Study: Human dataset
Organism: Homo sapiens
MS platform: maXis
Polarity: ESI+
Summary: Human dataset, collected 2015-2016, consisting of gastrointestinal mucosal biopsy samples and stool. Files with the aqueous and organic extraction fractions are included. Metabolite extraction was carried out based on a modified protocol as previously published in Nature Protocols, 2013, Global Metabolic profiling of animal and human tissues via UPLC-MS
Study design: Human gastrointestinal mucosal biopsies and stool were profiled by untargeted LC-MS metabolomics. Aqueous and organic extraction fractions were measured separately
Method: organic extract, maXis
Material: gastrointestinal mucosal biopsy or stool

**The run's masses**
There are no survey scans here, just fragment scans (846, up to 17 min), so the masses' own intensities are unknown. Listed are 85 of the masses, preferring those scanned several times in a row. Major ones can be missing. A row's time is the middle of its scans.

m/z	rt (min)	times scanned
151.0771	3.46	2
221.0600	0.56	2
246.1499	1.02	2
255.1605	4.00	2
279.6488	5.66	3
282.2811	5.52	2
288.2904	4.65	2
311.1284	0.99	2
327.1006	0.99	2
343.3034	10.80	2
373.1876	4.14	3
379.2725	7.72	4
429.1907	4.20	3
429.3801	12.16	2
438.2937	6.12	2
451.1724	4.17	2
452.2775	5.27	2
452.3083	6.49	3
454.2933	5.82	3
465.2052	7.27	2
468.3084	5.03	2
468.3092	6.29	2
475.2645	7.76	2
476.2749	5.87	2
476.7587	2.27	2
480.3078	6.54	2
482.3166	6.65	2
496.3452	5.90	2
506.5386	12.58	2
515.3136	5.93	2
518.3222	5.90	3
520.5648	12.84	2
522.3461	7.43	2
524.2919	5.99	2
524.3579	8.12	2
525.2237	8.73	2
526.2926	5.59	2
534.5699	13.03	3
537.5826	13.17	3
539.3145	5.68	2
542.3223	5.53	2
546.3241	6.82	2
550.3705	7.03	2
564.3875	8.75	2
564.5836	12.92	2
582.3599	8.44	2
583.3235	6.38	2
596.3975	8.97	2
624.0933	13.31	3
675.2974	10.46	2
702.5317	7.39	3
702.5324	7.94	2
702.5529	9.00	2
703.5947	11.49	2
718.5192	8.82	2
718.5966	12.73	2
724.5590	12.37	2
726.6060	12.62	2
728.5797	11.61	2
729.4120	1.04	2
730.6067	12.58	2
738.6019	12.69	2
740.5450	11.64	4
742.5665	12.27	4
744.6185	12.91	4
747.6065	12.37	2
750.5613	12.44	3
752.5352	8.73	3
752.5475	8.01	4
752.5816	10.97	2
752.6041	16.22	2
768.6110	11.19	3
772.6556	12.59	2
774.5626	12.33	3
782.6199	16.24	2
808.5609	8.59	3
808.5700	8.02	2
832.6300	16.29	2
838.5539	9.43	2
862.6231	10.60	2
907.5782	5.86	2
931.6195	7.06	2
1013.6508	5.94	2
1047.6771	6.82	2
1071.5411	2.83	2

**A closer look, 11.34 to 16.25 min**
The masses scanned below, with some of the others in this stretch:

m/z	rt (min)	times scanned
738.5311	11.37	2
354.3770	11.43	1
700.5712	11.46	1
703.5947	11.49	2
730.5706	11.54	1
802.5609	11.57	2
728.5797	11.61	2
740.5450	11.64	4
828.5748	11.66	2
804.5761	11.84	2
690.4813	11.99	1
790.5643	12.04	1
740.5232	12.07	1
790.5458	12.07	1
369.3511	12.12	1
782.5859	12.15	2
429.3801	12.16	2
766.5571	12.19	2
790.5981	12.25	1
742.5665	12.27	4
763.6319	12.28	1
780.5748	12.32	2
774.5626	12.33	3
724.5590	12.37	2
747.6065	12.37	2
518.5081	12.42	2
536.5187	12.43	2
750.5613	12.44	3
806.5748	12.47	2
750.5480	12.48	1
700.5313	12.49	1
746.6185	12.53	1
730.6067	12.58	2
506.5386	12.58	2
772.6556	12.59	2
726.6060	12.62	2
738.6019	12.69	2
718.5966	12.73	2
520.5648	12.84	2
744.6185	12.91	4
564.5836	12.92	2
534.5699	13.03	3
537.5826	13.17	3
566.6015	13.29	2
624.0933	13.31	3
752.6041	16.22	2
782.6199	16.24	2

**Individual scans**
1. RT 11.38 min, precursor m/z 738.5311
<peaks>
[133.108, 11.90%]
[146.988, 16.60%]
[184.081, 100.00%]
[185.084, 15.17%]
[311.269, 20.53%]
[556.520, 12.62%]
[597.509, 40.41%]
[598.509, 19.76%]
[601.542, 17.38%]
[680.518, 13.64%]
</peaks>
Tentatively the lipid HexCer 34:1;O2 (C40H77NO8, [M+K]+). This ion alone may not settle the call.
Peak formulas, by exact mass:
184.081: C5H14NO6+
556.520: C36H71KN+
597.509: C36H69O6+
680.518: C38H75KNO6+ (loss of C2H2O2)

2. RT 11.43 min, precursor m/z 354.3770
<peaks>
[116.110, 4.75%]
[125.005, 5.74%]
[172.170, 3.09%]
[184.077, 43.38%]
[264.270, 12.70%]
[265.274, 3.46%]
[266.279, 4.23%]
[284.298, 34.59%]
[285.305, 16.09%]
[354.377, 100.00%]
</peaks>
Low-mass fragments fit 172.170 C10H22NO+.

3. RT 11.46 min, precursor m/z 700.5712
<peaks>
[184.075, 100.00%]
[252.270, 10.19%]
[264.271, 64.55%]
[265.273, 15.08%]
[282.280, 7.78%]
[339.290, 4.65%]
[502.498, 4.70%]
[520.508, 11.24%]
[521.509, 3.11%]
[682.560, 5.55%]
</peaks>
The fragments point to hexosylceramide: HexCer 18:1;O2/16:0, C40H77NO8, [M+H]+.
Peak formulas, by exact mass:
252.270: C17H34N+
282.280: C18H36NO+
339.290: C21H39O3+
502.498: C34H64NO+
520.508: C34H66NO2+
682.560: C40H76NO7+ (loss of H2O)

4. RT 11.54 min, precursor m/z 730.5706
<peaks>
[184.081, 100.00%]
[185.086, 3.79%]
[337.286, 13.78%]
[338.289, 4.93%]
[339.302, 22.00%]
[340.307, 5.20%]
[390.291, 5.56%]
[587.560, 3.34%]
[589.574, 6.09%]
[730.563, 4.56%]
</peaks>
Ion formula probably C41H81NO7P+. This scan alone may not settle the call.

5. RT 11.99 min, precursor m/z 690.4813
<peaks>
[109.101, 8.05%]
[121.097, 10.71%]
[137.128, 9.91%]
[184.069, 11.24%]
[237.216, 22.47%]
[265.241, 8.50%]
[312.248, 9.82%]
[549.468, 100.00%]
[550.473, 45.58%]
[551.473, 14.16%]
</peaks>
Low-mass fragments fit 109.101 C8H13+.

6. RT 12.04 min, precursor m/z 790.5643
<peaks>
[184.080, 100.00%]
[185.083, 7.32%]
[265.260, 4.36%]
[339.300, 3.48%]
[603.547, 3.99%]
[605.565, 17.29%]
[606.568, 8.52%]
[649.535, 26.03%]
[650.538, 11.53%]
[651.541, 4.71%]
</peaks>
Ion formula probably C42H81NO10P+. This scan alone may not settle the call.
Peak formulas, by exact mass:
184.080: C5H14NO6+
605.565: C36H78O4P+
649.535: C40H73O6+

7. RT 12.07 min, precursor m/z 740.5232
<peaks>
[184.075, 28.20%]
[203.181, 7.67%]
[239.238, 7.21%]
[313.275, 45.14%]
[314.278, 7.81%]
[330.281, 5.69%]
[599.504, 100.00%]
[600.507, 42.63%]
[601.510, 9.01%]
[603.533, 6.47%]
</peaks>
Composition C41H75NO8P+; not identified further. Class: Glycerophospholipids.
Peak formulas, by exact mass:
184.075: C12H10NO+
239.238: C16H31O+
330.281: C22H36NO+
599.504: C39H67O4+
603.533: C39H71O4+

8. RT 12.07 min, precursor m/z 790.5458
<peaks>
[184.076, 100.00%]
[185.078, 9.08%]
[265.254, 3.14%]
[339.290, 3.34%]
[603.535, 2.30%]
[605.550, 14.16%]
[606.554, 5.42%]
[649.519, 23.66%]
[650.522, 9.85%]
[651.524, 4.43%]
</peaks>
Ion formula probably C45H77NO8P+. This scan alone may not settle the call.
Peak formulas, by exact mass:
184.076: C12H10NO+
605.550: C39H73O4+
649.519: C43H69O4+

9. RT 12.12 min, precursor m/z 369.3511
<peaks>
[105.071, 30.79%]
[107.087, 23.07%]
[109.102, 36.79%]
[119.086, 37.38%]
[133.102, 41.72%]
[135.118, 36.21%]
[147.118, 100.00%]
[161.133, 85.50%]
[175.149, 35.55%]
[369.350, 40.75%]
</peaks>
Tentatively Cholesterol, CC(C)CCCC(C)C1CCC2C3CC=C4CC(O)CCC4(C)C3CCC12C (C27H46O, [M+H-H2O]+). Class: Steroids and steroid derivatives.
Peak formulas, by exact mass:
109.102: C8H13+
119.086: C9H11+
135.118: C10H15+
161.133: C12H17+
175.149: C13H19+
369.350: C27H45+ precursor
Structure candidates for C27H46O [M+H-H2O]+, most likely first:
Cholesterol, CC(C)CCCC(C)C1CCC2C3CC=C4CC(O)CCC4(C)C3CCC12C 0.59
something else 0.41

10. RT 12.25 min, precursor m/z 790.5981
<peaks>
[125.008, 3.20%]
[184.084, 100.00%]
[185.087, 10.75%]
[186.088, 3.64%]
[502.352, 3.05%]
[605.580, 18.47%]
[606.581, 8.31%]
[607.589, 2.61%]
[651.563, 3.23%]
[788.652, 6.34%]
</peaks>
Composition C43H85NO9P+; not identified further. Class: Glycerophospholipids.

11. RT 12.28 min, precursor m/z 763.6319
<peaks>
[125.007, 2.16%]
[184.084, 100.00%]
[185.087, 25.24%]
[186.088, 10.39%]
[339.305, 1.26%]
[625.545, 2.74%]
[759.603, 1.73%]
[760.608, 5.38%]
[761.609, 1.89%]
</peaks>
Tentatively the lipid PC O-34:1 (C42H84NO7P, [M+NH4]+).

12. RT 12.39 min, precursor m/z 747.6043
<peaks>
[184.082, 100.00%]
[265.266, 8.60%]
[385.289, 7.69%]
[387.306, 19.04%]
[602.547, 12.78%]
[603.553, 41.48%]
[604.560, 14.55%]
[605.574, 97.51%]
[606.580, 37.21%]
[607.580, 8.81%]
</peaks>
Candidate ion formulas, none certain: C41H84N2O7P+, score 0.18.

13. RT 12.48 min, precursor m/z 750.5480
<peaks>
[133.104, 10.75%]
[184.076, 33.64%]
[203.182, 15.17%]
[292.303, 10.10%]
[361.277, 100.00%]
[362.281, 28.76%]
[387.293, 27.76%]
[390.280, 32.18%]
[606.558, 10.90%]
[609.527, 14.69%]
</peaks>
Composition C43H77NO7P+; not identified further. Class: Glycerophospholipids.
Peak formulas, by exact mass:
184.076: C12H10NO+
390.280: C27H36NO+
606.558: C42H72NO+
609.527: C41H69O3+

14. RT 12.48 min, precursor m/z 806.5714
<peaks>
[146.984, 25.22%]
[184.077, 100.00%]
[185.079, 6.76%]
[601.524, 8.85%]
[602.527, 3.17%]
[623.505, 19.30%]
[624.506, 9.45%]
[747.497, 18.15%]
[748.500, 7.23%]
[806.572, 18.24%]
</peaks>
Ion C46H81NO8P+, likely [M+H]+ of C46H80NO8P; structure open. Class: Glycerophospholipids.
Peak formulas, by exact mass:
146.984: C4H4O4P+
184.077: C12H10NO+
747.497: C43H72O8P+ (loss of C3H9N)
806.572: C46H81NO8P+ precursor

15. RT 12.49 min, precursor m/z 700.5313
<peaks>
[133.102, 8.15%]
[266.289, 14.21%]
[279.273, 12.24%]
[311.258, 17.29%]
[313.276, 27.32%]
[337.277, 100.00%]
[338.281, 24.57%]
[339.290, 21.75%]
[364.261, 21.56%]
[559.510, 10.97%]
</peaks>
Ion C39H75NO7P+, likely [M+H]+ of C39H74NO7P; structure open. Class: Glycerophospholipids.
Peak formulas, by exact mass:
311.258: C19H35O3+
339.290: C21H39O3+
559.510: C37H67O3+

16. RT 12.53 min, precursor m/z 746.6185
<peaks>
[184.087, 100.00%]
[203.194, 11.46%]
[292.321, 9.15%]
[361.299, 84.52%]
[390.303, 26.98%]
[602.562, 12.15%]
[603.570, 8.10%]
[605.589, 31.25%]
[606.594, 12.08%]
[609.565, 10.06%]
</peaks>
Candidate ion formulas, none certain: C41H85N3O6P+, score 0.08.

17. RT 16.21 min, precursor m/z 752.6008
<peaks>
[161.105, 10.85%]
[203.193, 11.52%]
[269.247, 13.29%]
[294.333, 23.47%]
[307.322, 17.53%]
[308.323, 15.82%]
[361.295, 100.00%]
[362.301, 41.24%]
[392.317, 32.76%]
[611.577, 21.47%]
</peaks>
Neutral losses: C2H8NO4P to 611.577.

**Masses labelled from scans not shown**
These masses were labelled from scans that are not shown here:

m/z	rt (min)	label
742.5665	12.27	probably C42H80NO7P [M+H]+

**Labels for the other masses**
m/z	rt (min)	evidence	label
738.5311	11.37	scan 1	tentatively HexCer 34:1;O2, C40H77NO8 [M+K]+
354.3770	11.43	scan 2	unknown
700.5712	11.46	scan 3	HexCer 18:1;O2/16:0, C40H77NO8 [M+H]+
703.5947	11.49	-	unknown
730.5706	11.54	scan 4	tentatively C41H81NO7P+
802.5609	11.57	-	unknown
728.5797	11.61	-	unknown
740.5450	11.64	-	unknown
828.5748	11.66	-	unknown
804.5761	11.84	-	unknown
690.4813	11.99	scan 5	unknown
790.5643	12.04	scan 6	tentatively C42H81NO10P+
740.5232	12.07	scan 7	C41H75NO8P+
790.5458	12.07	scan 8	tentatively C45H77NO8P+
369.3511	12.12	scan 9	tentatively Cholesterol, C27H46O [M+H-H2O]+
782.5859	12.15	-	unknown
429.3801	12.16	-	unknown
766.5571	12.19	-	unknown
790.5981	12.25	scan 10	C43H85NO9P+
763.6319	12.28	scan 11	tentatively PC O-34:1, C42H84NO7P [M+NH4]+
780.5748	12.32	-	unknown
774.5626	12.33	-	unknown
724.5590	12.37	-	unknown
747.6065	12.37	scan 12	unknown
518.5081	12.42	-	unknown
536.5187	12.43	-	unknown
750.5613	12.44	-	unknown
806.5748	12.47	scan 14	probably C46H80NO8P [M+H]+
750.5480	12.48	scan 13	C43H77NO7P+
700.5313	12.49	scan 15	probably C39H74NO7P [M+H]+
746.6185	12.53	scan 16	unknown
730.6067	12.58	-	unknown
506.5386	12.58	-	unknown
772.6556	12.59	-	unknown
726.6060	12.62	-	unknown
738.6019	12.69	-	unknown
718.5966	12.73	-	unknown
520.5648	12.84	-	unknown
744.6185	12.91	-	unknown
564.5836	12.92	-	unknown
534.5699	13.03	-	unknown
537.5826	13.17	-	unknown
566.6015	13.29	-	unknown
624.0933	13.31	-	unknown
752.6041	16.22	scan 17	unknown
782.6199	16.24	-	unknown